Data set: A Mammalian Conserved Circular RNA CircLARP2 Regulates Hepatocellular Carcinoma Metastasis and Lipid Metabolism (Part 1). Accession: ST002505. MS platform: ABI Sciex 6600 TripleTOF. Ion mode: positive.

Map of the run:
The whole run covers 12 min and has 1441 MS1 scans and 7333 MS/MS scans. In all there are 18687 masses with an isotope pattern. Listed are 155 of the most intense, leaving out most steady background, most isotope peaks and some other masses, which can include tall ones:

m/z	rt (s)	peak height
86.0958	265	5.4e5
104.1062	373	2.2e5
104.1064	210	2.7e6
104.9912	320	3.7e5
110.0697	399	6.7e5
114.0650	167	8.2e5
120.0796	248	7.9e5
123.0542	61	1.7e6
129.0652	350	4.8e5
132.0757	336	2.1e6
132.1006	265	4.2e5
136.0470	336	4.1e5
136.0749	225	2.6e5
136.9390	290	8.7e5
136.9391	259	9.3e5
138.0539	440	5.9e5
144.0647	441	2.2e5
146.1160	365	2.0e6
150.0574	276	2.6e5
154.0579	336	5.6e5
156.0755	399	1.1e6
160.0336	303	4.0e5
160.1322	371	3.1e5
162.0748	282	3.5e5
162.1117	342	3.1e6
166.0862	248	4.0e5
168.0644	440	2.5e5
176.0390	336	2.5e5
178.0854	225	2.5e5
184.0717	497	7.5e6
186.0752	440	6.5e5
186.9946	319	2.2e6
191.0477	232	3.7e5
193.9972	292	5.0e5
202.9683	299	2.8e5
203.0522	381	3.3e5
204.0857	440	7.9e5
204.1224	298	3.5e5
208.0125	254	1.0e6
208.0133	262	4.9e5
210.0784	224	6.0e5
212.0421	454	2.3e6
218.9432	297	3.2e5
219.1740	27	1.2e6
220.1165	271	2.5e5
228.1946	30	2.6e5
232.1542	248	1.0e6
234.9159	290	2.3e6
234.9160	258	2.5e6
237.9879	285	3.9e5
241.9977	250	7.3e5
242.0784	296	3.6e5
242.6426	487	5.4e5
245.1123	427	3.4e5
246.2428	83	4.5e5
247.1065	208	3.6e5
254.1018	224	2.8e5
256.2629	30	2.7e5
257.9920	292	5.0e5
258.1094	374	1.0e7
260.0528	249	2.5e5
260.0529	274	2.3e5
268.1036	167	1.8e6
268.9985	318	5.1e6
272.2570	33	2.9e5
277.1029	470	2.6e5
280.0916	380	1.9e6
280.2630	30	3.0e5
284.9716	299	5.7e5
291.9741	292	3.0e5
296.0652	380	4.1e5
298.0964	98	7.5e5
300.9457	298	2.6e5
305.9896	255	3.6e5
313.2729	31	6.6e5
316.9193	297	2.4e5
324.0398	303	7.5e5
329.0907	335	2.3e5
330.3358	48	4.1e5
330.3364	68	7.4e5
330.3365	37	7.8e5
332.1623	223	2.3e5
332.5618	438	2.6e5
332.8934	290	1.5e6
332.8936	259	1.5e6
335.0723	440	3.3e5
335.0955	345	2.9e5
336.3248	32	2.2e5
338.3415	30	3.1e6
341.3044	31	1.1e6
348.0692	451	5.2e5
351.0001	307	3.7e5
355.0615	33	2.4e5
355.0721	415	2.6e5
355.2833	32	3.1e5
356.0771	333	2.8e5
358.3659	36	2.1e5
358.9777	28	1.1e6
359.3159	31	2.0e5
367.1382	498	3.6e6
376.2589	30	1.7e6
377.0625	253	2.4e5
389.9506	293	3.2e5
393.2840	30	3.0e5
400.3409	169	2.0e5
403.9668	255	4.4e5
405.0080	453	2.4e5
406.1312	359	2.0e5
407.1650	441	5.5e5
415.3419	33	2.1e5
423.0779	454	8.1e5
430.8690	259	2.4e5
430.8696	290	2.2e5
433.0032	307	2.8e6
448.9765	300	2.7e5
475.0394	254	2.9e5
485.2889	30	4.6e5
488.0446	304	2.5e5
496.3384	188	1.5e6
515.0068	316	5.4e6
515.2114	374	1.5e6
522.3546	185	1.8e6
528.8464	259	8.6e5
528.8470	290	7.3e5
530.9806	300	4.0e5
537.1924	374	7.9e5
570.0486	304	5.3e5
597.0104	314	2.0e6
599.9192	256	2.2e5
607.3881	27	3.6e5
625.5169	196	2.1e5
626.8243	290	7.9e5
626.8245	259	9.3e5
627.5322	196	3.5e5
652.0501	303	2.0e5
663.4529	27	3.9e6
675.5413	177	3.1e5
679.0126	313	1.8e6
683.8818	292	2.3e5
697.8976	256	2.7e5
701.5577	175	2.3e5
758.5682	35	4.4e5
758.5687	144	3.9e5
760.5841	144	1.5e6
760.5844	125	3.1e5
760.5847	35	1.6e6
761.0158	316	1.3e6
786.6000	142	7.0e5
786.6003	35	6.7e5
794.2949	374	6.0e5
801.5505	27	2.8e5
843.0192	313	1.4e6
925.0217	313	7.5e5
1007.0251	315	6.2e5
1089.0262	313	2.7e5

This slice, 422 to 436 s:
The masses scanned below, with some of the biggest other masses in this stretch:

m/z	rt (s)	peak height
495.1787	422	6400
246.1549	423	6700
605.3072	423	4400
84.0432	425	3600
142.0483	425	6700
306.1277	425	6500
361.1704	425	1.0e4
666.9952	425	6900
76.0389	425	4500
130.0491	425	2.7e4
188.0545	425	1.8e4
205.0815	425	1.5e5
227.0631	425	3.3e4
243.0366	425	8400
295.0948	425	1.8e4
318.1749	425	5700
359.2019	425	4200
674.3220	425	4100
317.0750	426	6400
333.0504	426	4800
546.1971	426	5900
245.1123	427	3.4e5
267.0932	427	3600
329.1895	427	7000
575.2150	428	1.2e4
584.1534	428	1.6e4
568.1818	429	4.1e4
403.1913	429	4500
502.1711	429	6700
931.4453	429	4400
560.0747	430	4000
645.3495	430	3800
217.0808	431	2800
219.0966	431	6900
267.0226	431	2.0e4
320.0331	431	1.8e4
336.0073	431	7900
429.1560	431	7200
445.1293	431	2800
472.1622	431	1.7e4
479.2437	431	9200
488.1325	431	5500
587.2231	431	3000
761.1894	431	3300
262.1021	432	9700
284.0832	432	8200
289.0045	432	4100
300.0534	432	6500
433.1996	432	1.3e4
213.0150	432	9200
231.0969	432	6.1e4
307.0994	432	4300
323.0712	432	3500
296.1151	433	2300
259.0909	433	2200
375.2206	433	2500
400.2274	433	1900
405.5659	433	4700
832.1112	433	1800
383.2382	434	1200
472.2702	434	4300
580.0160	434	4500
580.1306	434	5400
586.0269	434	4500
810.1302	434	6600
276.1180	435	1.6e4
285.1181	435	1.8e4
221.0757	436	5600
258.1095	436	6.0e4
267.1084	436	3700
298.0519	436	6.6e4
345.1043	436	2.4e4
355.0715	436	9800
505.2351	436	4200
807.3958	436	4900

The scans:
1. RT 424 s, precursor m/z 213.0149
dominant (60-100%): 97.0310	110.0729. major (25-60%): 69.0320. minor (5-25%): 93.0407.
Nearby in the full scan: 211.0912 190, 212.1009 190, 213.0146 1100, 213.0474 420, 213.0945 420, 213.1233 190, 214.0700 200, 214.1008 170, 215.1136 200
Composition C5H10O7P+; not identified further. A better scan would help confirm this. Much of the strong signal is not assigned to this ion. The spectrum may be mixed.

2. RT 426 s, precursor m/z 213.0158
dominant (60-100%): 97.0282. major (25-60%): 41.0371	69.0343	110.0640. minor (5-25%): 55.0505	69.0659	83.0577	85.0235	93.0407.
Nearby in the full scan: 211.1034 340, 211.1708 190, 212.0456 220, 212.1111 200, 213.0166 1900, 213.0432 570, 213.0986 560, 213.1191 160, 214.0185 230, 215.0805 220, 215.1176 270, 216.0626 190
Tentative composition C5H10O7P+. (p = 0.56).
Possible structures for C5H11O8P [M+H-H2O]+ (probability):
Ribose-5-phosphate, O=CC(O)C(O)C(O)COP(=O)(O)O (0.26)
Ribose 5-phosphate, O=P(O)(O)OCC1OC(O)C(O)C1O (0.07)
something else (0.67)

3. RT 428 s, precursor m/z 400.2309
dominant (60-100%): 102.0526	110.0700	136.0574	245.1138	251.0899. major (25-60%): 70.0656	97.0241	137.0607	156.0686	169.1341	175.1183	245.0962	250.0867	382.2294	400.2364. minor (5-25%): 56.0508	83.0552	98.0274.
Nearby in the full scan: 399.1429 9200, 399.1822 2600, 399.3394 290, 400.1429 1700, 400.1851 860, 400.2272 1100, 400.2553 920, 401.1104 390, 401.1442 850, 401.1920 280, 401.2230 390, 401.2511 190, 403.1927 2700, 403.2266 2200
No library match. No confident formula. Small ions: 70.0656 C4H8N+, 56.0508 C3H6N+. Commonly read as 70.0656 (proline immonium), though other structures fit. The spectrum may be mixed.

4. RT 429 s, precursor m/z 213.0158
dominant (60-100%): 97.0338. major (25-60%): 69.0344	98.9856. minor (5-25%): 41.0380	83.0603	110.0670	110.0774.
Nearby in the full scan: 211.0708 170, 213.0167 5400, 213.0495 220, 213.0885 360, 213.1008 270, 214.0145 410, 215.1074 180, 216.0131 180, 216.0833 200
Composition C5H10O7P+; not identified further. A better scan would help confirm this. Much of the strong signal is not assigned to this ion.

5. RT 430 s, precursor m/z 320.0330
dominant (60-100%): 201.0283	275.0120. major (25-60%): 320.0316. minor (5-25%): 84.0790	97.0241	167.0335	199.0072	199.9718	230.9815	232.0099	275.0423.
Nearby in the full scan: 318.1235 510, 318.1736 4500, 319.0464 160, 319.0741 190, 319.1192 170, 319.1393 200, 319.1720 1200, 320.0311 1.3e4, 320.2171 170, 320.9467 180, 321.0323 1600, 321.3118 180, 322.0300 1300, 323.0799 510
Likely Cystinylglycine, NC(CSSCC(N)C(=O)NCC(=O)O)C(=O)O or a close isomer (C8H15N3O5S2, [M+Na]+). (p = 0.77) Class: Carboxylic acids and derivatives. This ion alone may not settle the call.

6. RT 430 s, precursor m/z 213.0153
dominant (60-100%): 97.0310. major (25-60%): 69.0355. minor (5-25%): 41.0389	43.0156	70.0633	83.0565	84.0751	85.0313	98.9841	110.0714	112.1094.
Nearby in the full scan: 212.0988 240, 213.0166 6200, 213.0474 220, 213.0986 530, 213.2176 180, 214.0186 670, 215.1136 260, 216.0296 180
Composition C5H10O7P+; not identified further. Much of the strong signal is not assigned to this ion.

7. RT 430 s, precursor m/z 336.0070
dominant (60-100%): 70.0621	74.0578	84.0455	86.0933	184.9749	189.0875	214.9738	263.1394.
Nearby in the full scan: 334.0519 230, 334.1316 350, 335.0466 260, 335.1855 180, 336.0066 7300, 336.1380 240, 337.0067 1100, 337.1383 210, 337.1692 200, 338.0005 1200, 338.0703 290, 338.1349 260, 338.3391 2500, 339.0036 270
Appears at about the same time as scan 5, and the two masses fit one molecule, C8H15N3O5S2, as [M+Na]+ there and [M+K]+ here. The ion is then C8H15KN3O5S2+.

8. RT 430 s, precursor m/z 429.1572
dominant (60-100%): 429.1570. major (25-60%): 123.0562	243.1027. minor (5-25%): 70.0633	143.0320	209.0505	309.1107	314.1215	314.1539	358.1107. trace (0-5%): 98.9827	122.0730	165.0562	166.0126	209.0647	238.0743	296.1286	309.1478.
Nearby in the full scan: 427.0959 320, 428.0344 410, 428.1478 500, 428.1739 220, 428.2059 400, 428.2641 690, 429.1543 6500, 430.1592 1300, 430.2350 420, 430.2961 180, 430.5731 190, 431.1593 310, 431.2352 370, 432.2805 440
Tentative composition C15H26N4NaO9+. This ion alone may not settle the call. (p = 0.73)

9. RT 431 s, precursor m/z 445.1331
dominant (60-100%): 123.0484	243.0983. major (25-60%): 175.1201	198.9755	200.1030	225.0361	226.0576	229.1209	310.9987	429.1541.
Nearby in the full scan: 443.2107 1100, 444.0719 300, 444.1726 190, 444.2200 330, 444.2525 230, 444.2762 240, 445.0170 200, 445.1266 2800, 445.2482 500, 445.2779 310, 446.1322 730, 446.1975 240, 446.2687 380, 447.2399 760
Tentative composition C15H26KN4O9+. This ion alone may not settle the call. (p = 0.71)

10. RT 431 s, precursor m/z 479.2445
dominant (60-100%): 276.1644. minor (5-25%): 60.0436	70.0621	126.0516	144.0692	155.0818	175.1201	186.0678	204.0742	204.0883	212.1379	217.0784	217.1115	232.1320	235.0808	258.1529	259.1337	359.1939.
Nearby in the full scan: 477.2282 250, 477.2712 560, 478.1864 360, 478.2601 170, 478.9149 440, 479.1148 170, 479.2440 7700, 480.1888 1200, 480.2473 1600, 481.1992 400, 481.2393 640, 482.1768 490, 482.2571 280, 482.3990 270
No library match. No confident formula. Neutral losses: C8H13NO5 to 276.1644. Small ions: 60.0436 C2H6NO+.

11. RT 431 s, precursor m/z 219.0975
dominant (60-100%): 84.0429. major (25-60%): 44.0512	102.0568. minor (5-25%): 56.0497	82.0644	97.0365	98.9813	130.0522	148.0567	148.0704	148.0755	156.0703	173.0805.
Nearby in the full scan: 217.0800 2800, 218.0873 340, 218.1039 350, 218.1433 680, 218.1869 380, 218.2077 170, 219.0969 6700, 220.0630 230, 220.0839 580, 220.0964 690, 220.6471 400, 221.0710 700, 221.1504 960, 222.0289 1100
Likely formula C8H14N2O5 ([M+H]+, ion C8H15N2O5+). (p = 0.94).
Possible structures for C8H14N2O5 [M+H]+ (probability):
Alanine glutamate, CC(N)C(=O)NC(CCC(=O)O)C(=O)O (0.43)
CC(NC(=O)CCC(N)C(=O)O)C(=O)O (0.05)
something else (0.52)

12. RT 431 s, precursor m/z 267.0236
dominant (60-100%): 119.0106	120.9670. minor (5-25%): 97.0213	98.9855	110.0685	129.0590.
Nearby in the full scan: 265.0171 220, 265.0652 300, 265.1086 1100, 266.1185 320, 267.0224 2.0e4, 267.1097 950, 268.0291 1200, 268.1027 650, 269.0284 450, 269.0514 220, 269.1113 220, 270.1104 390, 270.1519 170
Composition C6H13NaO8P+; not identified further. This ion alone may not settle the call. (p = 0.94)

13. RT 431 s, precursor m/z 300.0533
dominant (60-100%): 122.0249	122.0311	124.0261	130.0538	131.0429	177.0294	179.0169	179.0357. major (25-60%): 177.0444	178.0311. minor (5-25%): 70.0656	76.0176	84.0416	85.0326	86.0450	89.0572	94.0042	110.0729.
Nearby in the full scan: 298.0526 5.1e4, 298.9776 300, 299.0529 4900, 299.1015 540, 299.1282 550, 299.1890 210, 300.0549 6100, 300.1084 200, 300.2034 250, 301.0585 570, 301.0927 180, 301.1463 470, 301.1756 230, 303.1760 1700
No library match. No confident formula. Small ions: 70.0656 C4H8N+. Commonly read as 70.0656 (proline immonium), though other structures fit.

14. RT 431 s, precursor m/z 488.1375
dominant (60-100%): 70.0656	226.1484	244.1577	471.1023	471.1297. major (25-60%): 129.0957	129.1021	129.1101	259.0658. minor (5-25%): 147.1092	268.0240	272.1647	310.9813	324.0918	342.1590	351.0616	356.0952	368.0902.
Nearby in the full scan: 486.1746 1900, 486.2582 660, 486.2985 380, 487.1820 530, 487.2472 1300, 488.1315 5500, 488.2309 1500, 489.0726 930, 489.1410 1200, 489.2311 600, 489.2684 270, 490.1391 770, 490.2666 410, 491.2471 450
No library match. No confident formula. Neutral losses: C5H8O4 to 356.0952. Small ions: 70.0656 C4H8N+. Commonly read as 70.0656 (proline immonium), though other structures fit.

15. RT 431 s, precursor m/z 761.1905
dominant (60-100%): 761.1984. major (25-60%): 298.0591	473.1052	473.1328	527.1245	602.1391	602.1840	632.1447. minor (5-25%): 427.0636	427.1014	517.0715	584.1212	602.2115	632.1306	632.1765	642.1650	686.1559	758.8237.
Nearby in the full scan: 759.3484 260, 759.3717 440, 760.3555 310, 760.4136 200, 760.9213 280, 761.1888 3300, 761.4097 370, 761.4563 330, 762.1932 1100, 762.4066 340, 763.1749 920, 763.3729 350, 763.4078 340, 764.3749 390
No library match. No confident formula. Neutral losses: C2H5NO2 to 686.1559, C5H7NO3 to 632.1447.

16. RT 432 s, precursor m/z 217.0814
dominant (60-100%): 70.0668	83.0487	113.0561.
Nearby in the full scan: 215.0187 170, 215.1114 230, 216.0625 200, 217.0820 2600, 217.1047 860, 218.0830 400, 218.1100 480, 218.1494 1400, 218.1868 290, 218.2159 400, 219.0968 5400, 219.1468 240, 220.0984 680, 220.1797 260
Tentative composition C8H13N2O5+. This ion alone may not settle the call.

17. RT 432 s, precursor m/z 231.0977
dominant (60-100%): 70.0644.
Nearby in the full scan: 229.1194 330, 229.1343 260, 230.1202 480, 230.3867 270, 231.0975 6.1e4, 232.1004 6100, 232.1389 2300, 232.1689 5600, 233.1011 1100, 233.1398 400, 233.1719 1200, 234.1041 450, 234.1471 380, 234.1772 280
Tentative composition C9H15N2O5+. A better scan would help confirm this. (p = 0.73)

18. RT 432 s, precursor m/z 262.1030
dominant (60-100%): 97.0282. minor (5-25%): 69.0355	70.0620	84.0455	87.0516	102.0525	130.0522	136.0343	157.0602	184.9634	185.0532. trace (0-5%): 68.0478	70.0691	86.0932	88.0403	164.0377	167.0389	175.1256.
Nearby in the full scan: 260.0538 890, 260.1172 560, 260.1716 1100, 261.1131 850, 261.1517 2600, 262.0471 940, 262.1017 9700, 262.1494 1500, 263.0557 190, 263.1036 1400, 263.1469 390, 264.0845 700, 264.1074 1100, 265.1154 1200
Likely formula C9H15N3O6 ([M+H]+, ion C9H16N3O6+). (p = 0.90). Class: Carboxylic acids and derivatives. A better scan would help confirm this.
Possible structures for C9H15N3O6 [M+H]+ (probability):
NC(CCC(=O)NCC(=O)NCC(=O)O)C(=O)O (0.17)
something else (0.83)

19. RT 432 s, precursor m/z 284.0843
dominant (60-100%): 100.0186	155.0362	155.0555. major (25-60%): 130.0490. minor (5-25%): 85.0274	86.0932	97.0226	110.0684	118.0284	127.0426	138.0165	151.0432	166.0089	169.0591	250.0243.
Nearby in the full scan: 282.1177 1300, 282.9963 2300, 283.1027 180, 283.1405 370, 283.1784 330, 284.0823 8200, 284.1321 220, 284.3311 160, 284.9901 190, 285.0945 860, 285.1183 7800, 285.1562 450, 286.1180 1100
Elutes with scan 18, and the two masses fit one molecule, C9H15N3O6, as [M+H]+ there and [M+Na]+ here. That would make the ion C9H15N3NaO6+.

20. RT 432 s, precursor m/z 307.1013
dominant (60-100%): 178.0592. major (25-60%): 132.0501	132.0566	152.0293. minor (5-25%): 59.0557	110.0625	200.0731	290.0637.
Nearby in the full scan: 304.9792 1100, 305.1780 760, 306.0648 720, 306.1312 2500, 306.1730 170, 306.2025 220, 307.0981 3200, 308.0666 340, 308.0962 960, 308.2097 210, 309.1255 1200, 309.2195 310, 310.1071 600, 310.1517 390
Likely formula C11H16N4O5 ([M+Na]+, ion C11H16N4NaO5+). (p = 0.93) Class: Carboxylic acids and derivatives. This ion alone may not settle the call.

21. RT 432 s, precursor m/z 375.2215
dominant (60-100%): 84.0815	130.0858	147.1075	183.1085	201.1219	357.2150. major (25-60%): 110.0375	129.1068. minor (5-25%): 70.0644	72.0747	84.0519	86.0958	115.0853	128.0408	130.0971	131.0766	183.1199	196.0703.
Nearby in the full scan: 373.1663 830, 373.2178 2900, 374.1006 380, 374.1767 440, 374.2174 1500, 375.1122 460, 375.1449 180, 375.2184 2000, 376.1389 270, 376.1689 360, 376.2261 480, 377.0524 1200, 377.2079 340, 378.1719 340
Tentative composition C16H31N4O6+. The call may need more than this one scan. (p = 0.56)

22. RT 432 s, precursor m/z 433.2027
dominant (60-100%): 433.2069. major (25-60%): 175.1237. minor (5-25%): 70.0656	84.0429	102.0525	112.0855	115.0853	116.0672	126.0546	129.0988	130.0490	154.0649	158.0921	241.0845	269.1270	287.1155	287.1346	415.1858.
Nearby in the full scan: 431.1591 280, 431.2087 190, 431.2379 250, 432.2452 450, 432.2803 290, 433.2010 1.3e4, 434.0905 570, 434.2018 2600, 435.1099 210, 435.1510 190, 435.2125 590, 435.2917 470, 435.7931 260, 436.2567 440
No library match. Candidate ion formulas, none certain: C16H29N6O8+ 0.12. Small ions: 115.0853 C5H11N2O+, 70.0656 C4H8N+. Commonly read as 70.0656 (proline immonium), though other structures fit.

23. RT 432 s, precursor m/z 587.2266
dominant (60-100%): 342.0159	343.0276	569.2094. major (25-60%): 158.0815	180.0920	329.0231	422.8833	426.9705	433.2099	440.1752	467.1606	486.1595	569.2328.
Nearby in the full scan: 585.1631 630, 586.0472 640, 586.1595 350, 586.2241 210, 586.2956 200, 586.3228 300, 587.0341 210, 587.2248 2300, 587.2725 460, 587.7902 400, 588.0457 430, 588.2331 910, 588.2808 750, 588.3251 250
Tentative composition C22H39N2O16+. This ion alone may not settle the call. (p = 0.60)

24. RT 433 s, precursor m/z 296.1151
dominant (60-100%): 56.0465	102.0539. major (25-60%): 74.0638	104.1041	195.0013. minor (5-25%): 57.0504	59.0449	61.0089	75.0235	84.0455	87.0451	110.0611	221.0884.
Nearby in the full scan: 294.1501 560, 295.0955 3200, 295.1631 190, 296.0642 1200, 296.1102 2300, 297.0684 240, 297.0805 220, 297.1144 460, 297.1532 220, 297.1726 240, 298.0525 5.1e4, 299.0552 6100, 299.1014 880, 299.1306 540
Tentative composition C11H22NO6S+.

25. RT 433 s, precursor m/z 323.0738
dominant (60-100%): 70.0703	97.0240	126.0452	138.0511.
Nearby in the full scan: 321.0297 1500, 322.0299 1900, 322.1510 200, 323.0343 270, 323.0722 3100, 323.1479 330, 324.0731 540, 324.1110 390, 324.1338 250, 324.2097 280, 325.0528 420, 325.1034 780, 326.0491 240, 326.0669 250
Appears at about the same time as scan 20, and the two masses fit one molecule, C11H16N4O5, as [M+Na]+ there and [M+K]+ here. The ion is then C11H16KN4O5+.

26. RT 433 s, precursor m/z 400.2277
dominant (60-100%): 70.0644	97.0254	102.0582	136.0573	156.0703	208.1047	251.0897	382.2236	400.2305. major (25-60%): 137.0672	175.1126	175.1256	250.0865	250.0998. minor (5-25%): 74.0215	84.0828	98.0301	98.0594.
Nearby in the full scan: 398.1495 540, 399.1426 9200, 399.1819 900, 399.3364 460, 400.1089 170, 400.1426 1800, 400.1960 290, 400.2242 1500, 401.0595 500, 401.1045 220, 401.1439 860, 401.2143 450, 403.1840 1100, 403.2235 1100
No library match. No confident formula. Small ions: 70.0644 C4H8N+. Commonly read as 70.0644 (proline immonium), though other structures fit. The spectrum may be mixed.

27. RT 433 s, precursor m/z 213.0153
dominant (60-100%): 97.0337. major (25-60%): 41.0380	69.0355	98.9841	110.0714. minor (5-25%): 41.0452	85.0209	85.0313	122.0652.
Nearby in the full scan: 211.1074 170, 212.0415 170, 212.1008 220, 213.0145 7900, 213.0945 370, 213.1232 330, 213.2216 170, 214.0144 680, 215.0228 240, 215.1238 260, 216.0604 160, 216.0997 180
Composition C5H10O7P+; not identified further. Much of the strong signal is not assigned to this ion.

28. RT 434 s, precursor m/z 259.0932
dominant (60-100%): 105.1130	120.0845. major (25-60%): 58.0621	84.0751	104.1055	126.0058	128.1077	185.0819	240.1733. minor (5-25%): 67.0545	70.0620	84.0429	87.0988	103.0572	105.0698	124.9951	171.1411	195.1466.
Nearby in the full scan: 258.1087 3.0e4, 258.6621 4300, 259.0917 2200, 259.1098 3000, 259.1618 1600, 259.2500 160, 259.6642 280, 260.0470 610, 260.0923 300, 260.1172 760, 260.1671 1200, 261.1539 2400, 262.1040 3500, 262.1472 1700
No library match. No confident formula. Small ions: 105.1130 C3H13N4+, 105.0698 C8H9+, 104.1055 C5H14NO+, 67.0545 C5H7+. Commonly read as 104.1055 (choline), though other structures fit. The spectrum may be mixed.

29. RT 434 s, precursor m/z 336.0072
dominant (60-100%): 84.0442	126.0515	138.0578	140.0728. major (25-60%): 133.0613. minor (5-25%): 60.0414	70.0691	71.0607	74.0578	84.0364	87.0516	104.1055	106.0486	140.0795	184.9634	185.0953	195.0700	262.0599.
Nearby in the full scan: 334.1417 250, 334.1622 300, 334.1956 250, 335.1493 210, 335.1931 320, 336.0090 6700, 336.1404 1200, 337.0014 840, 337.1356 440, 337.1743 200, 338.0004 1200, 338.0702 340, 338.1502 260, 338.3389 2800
Comes out with scan 5, and the two masses fit one molecule, C8H15N3O5S2, as [M+Na]+ there and [M+K]+ here. Likely Cystinylglycine, NC(CSSCC(N)C(=O)NCC(=O)O)C(=O)O or a close isomer (C8H15N3O5S2, [M+K]+). This ion alone may not settle the call. (p = 0.72)

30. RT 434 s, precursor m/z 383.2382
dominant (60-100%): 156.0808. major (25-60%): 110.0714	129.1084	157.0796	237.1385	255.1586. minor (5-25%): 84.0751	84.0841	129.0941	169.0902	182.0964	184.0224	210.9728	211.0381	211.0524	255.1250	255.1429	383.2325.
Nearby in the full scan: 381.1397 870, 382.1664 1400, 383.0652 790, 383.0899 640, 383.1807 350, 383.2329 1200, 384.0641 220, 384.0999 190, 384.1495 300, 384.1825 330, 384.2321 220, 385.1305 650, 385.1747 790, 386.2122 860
Tentatively CC(C)C(NC(=O)C(N)CCCCN)C(=O)NC(Cc1cnc[nH]1)C(=O)O or a related isomer (C17H30N6O4, [M+H]+). (p = 0.55) Class: Polypeptides. A better scan would help confirm this.

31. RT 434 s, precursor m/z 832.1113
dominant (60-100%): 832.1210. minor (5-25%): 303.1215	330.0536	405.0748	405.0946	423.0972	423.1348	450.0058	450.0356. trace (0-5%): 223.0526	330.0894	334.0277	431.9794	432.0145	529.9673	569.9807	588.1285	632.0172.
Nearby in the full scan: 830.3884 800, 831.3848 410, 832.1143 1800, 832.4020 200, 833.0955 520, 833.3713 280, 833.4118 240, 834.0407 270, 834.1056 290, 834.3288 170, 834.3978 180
[M+Na]+ of C23H38N7O17P3S, probably Acetyl-CoA, CC(=O)SCCNC(=O)CCNC(=O)C(O)C(C)(C)COP(=O)(O)OP(=O)(O)OCC1OC(n2cnc3c(N)ncnc32)C(O)C1OP(=O)(O)O. A better scan would help confirm this. (p = 0.78).
Possible structures for C23H38N7O17P3S [M+Na]+ (probability):
Acetyl-CoA, CC(=O)SCCNC(=O)CCNC(=O)C(O)C(C)(C)COP(=O)(O)OP(=O)(O)OCC1OC(n2cnc3c(N)ncnc32)C(O)C1OP(=O)(O)O (0.78)
something else (0.22)

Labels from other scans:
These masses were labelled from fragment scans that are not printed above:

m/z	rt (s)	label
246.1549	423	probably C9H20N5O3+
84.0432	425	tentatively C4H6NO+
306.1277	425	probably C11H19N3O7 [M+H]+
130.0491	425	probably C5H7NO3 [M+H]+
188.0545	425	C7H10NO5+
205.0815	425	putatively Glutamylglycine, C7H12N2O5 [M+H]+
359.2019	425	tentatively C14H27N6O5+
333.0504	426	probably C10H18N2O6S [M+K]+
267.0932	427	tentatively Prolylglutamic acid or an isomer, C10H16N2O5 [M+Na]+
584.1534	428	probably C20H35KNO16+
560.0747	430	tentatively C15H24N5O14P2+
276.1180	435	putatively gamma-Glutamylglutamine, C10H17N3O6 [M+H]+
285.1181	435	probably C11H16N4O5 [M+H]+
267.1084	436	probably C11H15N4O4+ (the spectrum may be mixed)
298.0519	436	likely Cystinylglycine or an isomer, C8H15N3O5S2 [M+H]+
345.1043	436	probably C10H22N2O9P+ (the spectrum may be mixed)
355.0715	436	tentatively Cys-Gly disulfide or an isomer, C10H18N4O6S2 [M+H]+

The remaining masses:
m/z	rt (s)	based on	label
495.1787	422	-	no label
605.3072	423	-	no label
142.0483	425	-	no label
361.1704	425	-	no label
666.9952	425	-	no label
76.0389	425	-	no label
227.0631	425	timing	probably [M+Na]+ of the molecule that gives 205.0815 (putatively Glutamylglycine)
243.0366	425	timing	probably [M+K]+ of the molecule that gives 205.0815 (putatively Glutamylglycine)
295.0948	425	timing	probably [M+H]+ of the molecule that gives 333.0504 (C10H18N2O6S)
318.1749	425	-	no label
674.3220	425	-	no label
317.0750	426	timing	probably [M+Na]+ of the molecule that gives 333.0504 (C10H18N2O6S)
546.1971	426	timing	probably [M+H]+ of the molecule that gives 584.1534 (C20H35NO16)
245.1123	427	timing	probably [M+H]+ of the molecule that gives 267.0932 (tentatively Prolylglutamic acid or an isomer)
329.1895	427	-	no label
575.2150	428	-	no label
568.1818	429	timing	probably [M+Na]+ of the molecule that gives 584.1534 (C20H35NO16)
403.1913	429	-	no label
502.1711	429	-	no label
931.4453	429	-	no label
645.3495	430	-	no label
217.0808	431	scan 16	tentatively C8H13N2O5+
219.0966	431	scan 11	probably C8H14N2O5 [M+H]+
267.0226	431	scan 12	probably C6H13NaO8P+
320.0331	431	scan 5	likely Cystinylglycine or an isomer, C8H15N3O5S2 [M+Na]+
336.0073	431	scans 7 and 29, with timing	probably [M+K]+ of the molecule that gives 320.0331 (likely Cystinylglycine or an isomer)
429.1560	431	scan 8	tentatively C15H26N4NaO9+
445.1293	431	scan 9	tentatively C15H26KN4O9+
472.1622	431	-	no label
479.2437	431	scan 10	no label
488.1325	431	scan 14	no label
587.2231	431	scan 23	tentatively C22H39N2O16+
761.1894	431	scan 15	no label
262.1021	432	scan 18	probably C9H15N3O6 [M+H]+
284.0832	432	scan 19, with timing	probably [M+Na]+ of the molecule that gives 262.1021 (C9H15N3O6)
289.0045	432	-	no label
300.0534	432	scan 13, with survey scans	probably an isotope peak of 298.0519
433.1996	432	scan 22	no label
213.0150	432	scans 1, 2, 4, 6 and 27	probably C5H10O7P+ (the spectrum may be mixed)
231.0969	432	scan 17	tentatively C9H15N2O5+
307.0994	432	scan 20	probably C11H16N4O5 [M+Na]+
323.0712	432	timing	probably [M+K]+ of the molecule that gives 307.0994 (C11H16N4O5)
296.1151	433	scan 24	tentatively C11H22NO6S+
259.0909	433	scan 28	no label
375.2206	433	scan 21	tentatively C16H31N4O6+
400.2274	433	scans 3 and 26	no label
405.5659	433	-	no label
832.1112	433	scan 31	likely Acetyl-CoA, C23H38N7O17P3S [M+Na]+
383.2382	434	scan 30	tentatively CC(C)C(NC(=O)C(N)CCCCN)C(=O)NC(Cc1cnc[nH]1)C(=O)O or an isomer, C17H30N6O4 [M+H]+
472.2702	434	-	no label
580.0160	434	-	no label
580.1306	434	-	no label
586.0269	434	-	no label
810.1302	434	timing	probably [M+H]+ of the molecule that gives 832.1112 (likely Acetyl-CoA)
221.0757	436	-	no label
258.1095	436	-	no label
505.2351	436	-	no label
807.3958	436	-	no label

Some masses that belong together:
- At 425 s, 3 masses probably come from one molecule, putatively Glutamylglycine (C7H12N2O5): 205.0815 [M+H]+, 227.0631 [M+Na]+ and 243.0366 [M+K]+.
- At 426 s, 3 masses probably come from one molecule, C10H18N2O6S: 333.0504 [M+K]+, 295.0948 [M+H]+ and 317.0750 [M+Na]+.
- At 427 s, 2 masses probably come from one molecule, tentatively Prolylglutamic acid or an isomer (C10H16N2O5): 267.0932 [M+Na]+ and 245.1123 [M+H]+.
- At 428 s, 3 masses probably come from one molecule, C20H35NO16: 584.1534 [M+K]+, 546.1971 [M+H]+ and 568.1818 [M+Na]+.
- At 431 s, 2 masses probably come from one molecule, likely Cystinylglycine or an isomer (C8H15N3O5S2): 320.0331 [M+Na]+ and 336.0073 [M+K]+.
- At 432 s, 2 masses probably come from one molecule, C9H15N3O6: 262.1021 [M+H]+ and 284.0832 [M+Na]+.
- At 432 s, 2 masses probably come from one molecule, C11H16N4O5: 307.0994 [M+Na]+ and 323.0712 [M+K]+.
- At 433 s, 2 masses probably come from one molecule, likely Acetyl-CoA (C23H38N7O17P3S): 832.1112 [M+Na]+ and 810.1302 [M+H]+.